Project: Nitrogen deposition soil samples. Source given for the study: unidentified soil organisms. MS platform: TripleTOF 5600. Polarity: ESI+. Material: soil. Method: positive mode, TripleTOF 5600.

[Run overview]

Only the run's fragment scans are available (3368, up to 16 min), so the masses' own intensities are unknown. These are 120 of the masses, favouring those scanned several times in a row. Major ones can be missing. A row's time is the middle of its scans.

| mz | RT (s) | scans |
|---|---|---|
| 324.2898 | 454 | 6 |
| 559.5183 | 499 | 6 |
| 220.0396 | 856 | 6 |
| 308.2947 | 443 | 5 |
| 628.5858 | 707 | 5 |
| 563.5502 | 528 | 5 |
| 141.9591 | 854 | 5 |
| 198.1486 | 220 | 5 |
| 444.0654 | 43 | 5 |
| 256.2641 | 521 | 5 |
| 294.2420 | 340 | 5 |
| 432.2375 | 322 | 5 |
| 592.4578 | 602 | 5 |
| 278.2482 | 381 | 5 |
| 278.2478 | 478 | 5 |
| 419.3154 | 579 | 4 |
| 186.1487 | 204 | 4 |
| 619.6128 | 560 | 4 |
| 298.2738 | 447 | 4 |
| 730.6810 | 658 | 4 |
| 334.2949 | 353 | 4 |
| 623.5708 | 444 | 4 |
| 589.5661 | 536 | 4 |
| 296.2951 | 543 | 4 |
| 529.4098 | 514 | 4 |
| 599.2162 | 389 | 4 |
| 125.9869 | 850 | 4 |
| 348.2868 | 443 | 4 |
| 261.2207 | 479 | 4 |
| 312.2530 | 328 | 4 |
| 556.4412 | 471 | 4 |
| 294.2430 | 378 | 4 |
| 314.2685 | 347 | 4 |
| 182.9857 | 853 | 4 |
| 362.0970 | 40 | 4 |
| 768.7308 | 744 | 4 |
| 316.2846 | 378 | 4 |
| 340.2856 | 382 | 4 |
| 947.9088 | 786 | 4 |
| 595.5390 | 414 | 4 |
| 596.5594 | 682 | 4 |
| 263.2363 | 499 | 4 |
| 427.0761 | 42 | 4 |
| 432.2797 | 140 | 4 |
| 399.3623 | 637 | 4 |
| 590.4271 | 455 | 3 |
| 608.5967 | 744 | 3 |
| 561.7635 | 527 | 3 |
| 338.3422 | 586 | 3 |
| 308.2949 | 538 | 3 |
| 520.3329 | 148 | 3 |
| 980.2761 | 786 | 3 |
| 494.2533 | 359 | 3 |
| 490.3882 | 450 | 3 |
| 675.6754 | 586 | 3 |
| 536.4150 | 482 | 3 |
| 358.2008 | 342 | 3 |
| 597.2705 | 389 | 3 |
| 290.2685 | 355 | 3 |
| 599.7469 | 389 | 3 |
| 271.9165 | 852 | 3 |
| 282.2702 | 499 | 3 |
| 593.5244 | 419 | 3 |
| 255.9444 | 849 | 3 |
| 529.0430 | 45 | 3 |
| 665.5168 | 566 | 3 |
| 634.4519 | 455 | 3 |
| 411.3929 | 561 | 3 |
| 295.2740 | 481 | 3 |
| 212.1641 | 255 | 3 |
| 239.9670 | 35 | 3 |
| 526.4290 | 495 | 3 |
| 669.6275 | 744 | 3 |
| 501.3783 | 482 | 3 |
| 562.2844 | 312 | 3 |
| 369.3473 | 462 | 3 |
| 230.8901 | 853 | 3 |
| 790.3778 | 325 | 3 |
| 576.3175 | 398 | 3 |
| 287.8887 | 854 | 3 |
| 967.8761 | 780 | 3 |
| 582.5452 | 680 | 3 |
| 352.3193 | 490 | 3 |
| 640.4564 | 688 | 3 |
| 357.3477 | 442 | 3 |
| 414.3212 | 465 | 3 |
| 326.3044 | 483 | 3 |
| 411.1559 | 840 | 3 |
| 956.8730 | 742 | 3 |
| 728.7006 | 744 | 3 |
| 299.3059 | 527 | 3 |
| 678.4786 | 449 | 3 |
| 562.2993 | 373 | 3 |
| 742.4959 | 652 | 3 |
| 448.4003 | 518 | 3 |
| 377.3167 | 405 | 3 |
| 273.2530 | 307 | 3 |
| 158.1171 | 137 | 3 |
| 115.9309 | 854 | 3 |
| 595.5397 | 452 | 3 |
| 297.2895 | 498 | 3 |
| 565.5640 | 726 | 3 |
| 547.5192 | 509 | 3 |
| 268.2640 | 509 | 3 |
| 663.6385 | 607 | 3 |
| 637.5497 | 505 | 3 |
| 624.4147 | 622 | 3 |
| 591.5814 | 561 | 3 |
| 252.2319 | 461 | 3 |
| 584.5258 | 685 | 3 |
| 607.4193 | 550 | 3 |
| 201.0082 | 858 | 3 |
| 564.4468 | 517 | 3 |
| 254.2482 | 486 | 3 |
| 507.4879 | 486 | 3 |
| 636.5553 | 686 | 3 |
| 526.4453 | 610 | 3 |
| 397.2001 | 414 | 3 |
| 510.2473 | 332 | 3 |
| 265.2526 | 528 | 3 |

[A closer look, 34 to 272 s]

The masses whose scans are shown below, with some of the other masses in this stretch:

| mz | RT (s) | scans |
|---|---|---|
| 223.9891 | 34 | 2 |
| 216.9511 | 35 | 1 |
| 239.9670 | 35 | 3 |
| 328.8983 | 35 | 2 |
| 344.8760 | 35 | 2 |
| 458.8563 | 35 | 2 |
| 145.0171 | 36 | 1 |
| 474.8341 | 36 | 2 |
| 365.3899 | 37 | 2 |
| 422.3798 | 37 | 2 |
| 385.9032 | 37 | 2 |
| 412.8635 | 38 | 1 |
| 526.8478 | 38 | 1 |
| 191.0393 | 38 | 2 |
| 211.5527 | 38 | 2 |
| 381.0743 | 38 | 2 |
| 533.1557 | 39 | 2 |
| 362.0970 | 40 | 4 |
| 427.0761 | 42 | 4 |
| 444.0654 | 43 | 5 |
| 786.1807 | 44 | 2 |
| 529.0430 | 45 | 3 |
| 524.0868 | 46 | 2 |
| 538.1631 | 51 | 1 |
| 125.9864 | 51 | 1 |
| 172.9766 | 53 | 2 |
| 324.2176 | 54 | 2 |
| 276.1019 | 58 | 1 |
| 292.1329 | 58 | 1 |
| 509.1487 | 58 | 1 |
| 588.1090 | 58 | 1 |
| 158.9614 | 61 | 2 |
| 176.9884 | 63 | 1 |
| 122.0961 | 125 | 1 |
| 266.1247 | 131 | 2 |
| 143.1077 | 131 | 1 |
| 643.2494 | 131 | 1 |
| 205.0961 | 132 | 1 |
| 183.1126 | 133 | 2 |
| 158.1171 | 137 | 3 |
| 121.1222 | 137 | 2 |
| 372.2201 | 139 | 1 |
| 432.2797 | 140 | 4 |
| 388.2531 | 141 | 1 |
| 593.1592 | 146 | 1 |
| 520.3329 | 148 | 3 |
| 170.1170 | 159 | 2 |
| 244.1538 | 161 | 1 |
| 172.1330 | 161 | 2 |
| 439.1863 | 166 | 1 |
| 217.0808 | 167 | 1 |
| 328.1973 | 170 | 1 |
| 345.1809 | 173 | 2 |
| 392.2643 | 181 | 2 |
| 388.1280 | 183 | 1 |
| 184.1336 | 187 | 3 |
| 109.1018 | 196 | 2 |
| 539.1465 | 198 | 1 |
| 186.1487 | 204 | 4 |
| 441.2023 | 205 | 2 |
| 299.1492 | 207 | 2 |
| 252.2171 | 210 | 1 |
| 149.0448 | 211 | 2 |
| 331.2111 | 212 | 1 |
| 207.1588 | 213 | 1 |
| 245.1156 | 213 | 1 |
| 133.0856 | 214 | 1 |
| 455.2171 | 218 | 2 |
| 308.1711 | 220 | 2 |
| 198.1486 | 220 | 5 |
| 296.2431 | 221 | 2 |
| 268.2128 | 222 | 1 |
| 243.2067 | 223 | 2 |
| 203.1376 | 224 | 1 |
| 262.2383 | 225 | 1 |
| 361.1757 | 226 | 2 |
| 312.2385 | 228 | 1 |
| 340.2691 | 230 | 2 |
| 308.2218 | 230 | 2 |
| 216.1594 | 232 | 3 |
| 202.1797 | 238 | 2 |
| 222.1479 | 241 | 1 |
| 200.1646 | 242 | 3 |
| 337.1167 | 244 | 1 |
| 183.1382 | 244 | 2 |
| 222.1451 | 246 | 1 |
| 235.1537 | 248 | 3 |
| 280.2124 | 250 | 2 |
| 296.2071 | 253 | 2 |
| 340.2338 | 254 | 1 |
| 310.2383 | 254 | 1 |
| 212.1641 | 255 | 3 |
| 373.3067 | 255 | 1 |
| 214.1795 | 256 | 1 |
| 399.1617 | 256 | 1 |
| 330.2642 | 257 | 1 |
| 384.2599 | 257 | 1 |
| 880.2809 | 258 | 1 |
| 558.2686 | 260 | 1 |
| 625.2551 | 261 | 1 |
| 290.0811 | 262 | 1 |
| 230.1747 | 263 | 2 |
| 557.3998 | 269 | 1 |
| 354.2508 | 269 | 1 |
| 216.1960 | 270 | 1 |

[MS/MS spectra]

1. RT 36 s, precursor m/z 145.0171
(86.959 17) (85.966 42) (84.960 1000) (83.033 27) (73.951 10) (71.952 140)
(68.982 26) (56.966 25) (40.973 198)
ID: Likely inorganic or metal-containing ion.

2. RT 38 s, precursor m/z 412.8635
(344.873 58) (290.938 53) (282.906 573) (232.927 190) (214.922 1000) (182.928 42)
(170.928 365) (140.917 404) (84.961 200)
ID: Likely inorganic or metal-containing ion.

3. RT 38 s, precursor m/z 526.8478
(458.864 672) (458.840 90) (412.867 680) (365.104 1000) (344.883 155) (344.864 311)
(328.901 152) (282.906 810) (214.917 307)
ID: Likely inorganic or metal-containing ion. A better scan would help confirm this.

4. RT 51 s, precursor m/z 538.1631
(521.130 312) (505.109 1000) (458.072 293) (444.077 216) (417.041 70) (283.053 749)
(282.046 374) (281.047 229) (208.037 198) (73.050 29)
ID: Formula candidates: C35H24NO5+ 0.12. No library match.

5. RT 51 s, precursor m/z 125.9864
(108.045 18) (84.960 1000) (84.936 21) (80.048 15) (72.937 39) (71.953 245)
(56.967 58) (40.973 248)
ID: Likely inorganic or metal-containing ion.

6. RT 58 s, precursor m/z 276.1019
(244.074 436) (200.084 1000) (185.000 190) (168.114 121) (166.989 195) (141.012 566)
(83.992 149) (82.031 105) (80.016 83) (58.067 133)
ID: Formula candidates: C10H18N3O4S+ 0.09. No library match.

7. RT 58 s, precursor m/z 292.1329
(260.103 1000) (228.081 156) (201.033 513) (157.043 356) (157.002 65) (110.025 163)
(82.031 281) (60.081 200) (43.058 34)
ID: Fragments with one fitting formula: 110.025 C5H4NO2+, 60.081 C3H10N+. No confident formula. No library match.

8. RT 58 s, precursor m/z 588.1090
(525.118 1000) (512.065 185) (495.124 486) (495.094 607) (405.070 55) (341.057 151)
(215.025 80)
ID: No confident formula. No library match.

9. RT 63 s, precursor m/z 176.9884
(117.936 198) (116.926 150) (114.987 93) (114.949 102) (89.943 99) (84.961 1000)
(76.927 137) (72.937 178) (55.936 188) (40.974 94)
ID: Likely inorganic or metal-containing ion.

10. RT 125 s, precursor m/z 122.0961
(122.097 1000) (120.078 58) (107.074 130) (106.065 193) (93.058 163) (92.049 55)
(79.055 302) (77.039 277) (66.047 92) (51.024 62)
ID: Likely formula C8H11N ([M+H]+, ion C8H12N+). Likely class: Pyridines and derivatives.
Structure candidates for C8H11N [M+H]+, most likely first:
2,4,6-Trimethylpyridine, Cc1cc(C)nc(C)c1 (0.28)
2,3,6-trimethylpyridine, Cc1ccc(C)c(C)n1 (0.06)
2,3,5-Trimethylpyridine, Cc1cnc(C)c(C)c1 (0.04)
other (0.62)
Fragment ions:
122.097 precursor
106.065 C7H8N+ (CH4 lost)
92.049 C6H6N+ (C2H6 lost)
79.055 C6H7+ (C2H5N lost)
77.039 C6H5+ (C2H7N lost)

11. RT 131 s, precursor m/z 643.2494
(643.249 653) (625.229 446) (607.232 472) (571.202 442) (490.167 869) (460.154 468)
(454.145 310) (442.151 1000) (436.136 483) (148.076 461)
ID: Precursor loses 2 H2O to 607.232. No confident formula. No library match.

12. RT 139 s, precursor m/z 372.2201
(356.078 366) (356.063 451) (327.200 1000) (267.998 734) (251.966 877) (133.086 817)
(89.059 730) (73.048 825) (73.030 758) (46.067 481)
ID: Tentative composition C15H34NO9+.

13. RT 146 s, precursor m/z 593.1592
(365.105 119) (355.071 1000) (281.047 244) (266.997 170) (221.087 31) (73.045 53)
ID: Likely siloxane background ion.

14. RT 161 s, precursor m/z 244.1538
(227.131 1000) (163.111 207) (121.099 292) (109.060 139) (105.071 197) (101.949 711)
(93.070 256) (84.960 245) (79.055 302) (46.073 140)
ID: Tentative composition C12H22NO4+. The call may need more than this one scan.

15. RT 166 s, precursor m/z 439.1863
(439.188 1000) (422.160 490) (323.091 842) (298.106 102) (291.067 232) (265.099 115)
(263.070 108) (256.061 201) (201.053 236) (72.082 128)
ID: Likely formula C24H26N2O6 ([M+H]+, ion C24H27N2O6+).
Fragment ions:
439.188 precursor
422.160 C24H24NO6+ (NH3 lost)
323.091 C19H15O5+
298.106 C17H16NO4+
291.067 C18H11O4+
265.099 C16H13N2O2+
263.070 C17H11O3+
256.061 C14H10NO4+
201.053 C12H9O3+
72.082 C4H10N+

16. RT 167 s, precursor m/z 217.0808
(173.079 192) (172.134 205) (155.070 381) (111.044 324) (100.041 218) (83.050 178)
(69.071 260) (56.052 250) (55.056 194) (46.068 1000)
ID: Tentative composition C8H13N2O5+. The call may need more than this one scan. Some main peaks are unassigned, so the spectrum may be mixed.

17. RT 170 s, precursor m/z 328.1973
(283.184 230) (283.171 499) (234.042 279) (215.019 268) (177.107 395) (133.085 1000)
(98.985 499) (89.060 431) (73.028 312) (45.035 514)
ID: Fragments with one fitting formula: 89.060 C4H9O2+, 73.028 C3H5O2+. No confident formula. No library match.

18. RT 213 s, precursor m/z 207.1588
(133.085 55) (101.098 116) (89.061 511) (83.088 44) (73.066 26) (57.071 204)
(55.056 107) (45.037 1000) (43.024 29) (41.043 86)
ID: Triethylene glycol monobutyl ether, C10H22O4, [M+H]+, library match (level 2). SMILES C(COCCOCCO)OCCCC A positional isomer or stereoisomer could give the same spectrum. Belongs to Organooxygen compounds.
Fragment ions:
133.085 C6H13O3+ (C4H10O lost)
89.061 C4H9O2+
57.071 C4H9+

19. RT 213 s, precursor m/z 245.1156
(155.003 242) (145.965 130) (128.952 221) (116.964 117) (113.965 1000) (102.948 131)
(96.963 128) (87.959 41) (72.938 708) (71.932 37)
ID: Appears at about the same time as scan 18, and together they fit one molecule, C10H22O4, as [M+H]+ there and [M+K]+ here. That would make the ion C10H22KO4+.

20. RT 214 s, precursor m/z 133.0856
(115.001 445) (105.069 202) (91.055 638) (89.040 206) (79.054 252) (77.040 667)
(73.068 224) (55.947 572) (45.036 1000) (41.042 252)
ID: Tentative composition C6H13O3+. May be an in-source fragment. Some main peaks are unassigned, so the spectrum may be mixed.

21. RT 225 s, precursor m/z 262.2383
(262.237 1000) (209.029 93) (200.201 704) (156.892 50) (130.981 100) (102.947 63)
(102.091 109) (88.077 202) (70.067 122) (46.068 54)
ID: Tentative composition C14H32NO3+. The call may need more than this one scan.
Structure candidates for C14H31NO3 [M+H]+, most likely first:
N,N-bis(2-hydroxyethyl)decan-1-amine oxide, CCCCCCCCCC[N+]([O-])(CCO)CCO (0.26)
other (0.74)
Fragment ions:
262.237 precursor
200.201 C12H26NO+ (C2H6O2 lost)
102.091 C5H12NO+

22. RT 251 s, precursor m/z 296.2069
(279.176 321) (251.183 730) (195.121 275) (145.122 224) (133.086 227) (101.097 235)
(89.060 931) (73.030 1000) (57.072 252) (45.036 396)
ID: Fragments with one fitting formula: 101.097 C6H13O+, 89.060 C4H9O2+. No confident formula. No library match.

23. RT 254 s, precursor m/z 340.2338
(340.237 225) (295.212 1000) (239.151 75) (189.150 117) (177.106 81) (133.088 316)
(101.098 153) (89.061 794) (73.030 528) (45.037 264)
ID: Precursor loses CH3NO to 295.212. Fragments with one fitting formula: 73.030 C3H5O2+. No confident formula. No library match.

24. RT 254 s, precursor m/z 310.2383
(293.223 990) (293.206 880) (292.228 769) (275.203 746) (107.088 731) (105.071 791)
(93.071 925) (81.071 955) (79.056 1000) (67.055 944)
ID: Ion formula C18H32NO3+; adduct and structure open. Some main peaks are unassigned, so the spectrum may be mixed.

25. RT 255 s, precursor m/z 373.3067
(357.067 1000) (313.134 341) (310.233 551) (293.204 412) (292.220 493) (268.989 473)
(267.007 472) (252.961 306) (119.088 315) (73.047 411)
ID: No confident formula. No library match.

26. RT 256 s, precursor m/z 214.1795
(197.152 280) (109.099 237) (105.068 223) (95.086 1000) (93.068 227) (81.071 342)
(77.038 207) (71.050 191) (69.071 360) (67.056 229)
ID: Ion formula C12H24NO2+; adduct and structure open. A better scan would help confirm this.
Fragment ions:
95.086 C7H11+
81.071 C6H9+
77.038 C6H5+
71.050 C4H7O+
69.071 C5H9+

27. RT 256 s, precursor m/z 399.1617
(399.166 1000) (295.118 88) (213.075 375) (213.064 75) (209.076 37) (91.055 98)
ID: Tentative composition C17H28NaO9+. A better scan would help confirm this.
Fragment ions:
399.166 precursor
91.055 C7H7+

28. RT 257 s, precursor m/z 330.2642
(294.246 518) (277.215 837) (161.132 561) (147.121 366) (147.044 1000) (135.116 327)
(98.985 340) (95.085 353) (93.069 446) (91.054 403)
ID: Tentative composition C18H36NO4+.

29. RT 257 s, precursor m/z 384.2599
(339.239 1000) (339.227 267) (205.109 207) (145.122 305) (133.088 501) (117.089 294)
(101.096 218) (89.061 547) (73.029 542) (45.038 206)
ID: Precursor loses CH3NO to 339.239. Fragments with one fitting formula: 89.061 C4H9O2+, 73.029 C3H5O2+. No confident formula. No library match.

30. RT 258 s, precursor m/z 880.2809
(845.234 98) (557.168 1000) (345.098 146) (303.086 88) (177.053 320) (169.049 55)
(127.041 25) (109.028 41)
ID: [M+NH4]+ of C40H46O21; a weak lead is COc1cc(C=CC(=O)OCC2OC(COC(C)=O)(OC3OC(COC(C)=O)C(OC(C)=O)C(O)C3OC(C)=O)C(OC(=O)C=Cc3ccc(O)c(OC)c3)C2O)ccc1O or something close to it. Likely class: Carboxylic acids and derivatives.
Fragment ions:
345.098 C18H17O7+
303.086 C16H15O6+
169.049 C8H9O4+
109.028 C6H5O2+

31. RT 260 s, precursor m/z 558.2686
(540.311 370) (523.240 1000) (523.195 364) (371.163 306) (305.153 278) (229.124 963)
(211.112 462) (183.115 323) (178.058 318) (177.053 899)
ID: Tentative composition C30H40NO9+.

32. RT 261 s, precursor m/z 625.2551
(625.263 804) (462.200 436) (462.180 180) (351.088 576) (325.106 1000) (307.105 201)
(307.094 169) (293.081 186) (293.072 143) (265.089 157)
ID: No confident formula. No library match.

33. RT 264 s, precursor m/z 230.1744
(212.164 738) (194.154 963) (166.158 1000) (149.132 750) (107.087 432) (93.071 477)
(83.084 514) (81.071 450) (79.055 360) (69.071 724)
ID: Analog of Dodecanedioic acid (O=C(O)CCCCCCCCCCC(=O)O); mass difference -0.9840, +HN -O. 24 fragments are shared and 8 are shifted. Ion C12H24NO3+, neutral C12H23NO3. Suggests O replaced by NH (such as acid to amide). Treat the relationship as a lead only.
Fragment ions:
212.164 C12H22NO2+ (H2O lost)
194.154 C12H20NO+ (2 H2O lost)
166.158 C11H20N+ (CH2O2 + H2O lost)
149.132 C11H17+
107.087 C8H11+
93.071 C7H9+
83.084 C6H11+
81.071 C6H9+
79.055 C6H7+
69.071 C5H9+

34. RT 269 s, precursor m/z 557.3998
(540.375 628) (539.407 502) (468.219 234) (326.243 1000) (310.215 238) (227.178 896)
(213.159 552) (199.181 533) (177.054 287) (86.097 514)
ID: Tentative composition C27H53N6O6+.
Fragment ions:
540.375 C27H50N5O6+ (NH3 lost)
227.178 C12H23N2O2+
213.159 C11H21N2O2+
199.181 C11H23N2O+
177.054 C10H9O3+
86.097 C5H12N+

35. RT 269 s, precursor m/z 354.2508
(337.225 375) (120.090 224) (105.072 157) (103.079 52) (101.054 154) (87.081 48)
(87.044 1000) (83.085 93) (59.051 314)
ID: Precursor loses NH3 to 337.225. Fragments with one fitting formula: 87.044 C4H7O2+, 83.085 C6H11+. No confident formula. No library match.

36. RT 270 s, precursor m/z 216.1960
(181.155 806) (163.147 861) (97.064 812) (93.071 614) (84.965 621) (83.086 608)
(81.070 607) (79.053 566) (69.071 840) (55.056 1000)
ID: Ion formula C12H26NO2+; adduct and structure open. A better scan would help confirm this.

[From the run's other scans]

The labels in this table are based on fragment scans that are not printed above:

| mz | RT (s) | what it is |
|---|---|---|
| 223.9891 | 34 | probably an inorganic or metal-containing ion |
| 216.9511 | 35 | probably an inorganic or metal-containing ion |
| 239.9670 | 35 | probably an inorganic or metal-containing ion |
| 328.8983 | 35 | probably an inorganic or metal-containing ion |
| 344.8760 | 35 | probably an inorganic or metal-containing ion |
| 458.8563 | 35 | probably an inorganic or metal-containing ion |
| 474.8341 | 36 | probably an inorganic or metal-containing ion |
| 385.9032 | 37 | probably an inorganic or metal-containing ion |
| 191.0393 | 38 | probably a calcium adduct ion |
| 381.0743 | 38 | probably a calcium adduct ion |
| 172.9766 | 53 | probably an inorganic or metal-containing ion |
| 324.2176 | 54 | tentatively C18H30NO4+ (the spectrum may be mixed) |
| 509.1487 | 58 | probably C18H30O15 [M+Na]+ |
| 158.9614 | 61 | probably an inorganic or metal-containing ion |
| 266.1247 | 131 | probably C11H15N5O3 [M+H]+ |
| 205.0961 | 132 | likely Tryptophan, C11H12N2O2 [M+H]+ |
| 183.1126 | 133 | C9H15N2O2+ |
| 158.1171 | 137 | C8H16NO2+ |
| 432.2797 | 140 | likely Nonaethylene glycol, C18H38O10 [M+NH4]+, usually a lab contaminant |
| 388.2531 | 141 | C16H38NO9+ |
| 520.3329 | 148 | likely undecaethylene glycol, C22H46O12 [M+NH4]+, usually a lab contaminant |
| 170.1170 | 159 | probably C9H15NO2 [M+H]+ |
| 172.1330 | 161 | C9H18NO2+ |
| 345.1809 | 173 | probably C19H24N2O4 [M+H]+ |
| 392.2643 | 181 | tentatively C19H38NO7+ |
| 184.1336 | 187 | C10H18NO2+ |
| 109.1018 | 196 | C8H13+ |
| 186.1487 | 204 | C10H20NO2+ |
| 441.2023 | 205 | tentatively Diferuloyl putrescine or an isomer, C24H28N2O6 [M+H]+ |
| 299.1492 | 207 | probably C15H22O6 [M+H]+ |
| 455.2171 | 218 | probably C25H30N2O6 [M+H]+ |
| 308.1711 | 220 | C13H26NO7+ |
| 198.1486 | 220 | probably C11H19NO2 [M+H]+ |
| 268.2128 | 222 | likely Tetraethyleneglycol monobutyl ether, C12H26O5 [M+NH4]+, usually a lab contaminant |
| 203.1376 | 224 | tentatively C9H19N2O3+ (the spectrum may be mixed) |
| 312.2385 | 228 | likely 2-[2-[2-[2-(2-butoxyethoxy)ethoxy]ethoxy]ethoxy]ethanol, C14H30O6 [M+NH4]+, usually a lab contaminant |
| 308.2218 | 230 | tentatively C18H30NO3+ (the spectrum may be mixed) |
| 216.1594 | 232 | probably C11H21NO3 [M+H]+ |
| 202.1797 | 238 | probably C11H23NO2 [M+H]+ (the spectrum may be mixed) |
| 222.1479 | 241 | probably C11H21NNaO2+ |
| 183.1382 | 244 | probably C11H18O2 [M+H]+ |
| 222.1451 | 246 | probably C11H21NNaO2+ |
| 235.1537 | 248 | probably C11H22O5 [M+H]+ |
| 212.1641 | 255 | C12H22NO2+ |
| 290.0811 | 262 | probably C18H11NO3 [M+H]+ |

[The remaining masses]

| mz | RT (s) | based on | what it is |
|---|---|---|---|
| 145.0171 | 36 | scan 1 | probably an inorganic or metal-containing ion |
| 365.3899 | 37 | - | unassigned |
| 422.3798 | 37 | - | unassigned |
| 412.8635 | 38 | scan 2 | probably an inorganic or metal-containing ion |
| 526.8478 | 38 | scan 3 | probably an inorganic or metal-containing ion |
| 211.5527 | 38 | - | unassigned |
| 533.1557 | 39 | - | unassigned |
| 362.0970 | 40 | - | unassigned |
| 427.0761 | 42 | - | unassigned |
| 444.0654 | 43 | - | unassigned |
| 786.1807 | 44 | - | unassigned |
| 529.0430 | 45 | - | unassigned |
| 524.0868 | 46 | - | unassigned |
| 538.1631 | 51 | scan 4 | unassigned |
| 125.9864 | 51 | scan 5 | probably an inorganic or metal-containing ion |
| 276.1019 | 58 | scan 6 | unassigned |
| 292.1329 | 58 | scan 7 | unassigned |
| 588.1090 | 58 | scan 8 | unassigned |
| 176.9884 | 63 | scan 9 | probably an inorganic or metal-containing ion |
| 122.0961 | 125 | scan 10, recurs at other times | probably C8H11N [M+H]+ (perhaps background, or a peak's tail) |
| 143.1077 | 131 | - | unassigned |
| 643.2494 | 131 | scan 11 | unassigned |
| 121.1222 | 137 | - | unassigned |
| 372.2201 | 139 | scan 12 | tentatively C15H34NO9+ |
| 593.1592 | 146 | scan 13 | probably a siloxane background ion |
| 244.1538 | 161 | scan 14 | tentatively C12H22NO4+ |
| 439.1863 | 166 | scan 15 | probably C24H26N2O6 [M+H]+ |
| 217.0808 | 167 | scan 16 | tentatively C8H13N2O5+ (the spectrum may be mixed) |
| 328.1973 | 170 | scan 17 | unassigned |
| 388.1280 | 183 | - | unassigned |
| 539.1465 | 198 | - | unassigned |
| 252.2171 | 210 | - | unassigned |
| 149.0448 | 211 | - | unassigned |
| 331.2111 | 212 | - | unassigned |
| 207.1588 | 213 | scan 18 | putatively Triethylene glycol monobutyl ether, C10H22O4 [M+H]+, usually a lab contaminant |
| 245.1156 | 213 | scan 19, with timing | probably [M+K]+ of the molecule that gives 207.1588 (putatively Triethylene glycol monobutyl ether), usually a lab contaminant |
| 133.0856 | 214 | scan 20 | tentatively C6H13O3+ (the spectrum may be mixed) |
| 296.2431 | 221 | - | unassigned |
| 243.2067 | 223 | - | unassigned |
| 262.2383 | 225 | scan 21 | tentatively C14H32NO3+ |
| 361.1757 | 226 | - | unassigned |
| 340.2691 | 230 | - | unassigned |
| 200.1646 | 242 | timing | probably [M+NH4]+ of the molecule that gives 183.1382 (C11H18O2) |
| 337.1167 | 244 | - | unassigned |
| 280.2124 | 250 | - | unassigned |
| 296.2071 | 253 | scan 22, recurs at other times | unassigned (perhaps background, or a peak's tail) |
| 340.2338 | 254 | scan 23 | unassigned |
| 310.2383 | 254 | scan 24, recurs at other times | probably C18H32NO3+ (the spectrum may be mixed) (perhaps background, or a peak's tail) |
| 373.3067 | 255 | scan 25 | unassigned |
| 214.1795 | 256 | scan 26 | probably C12H24NO2+ |
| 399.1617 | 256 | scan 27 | tentatively C17H28NaO9+ |
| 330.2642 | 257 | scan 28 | tentatively C18H36NO4+ |
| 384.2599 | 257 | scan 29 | unassigned |
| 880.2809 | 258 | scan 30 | tentatively COc1cc(C=CC(=O)OCC2OC(COC(C)=O)(OC3OC(COC(C)=O)C(OC(C)=O)C(O)C3OC(C)=O)C(OC(=O)C=Cc3ccc(O)c(OC)c3)C2O)ccc1O or an isomer, C40H46O21 [M+NH4]+ |
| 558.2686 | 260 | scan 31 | tentatively C30H40NO9+ |
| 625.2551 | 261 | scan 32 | unassigned |
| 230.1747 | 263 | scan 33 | C12H24NO3+ |
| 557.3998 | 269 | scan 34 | tentatively C27H53N6O6+ |
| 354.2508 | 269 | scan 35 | unassigned |
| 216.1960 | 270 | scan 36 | probably C12H26NO2+ |

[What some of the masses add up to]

- At 213 s, 2 masses probably come from one molecule, putatively Triethylene glycol monobutyl ether (C10H22O4), usually a lab contaminant: 207.1588 [M+H]+ and 245.1156 [M+K]+.
- At 244 s, 2 masses probably come from one molecule, C11H18O2: 183.1382 [M+H]+ and 200.1646 [M+NH4]+.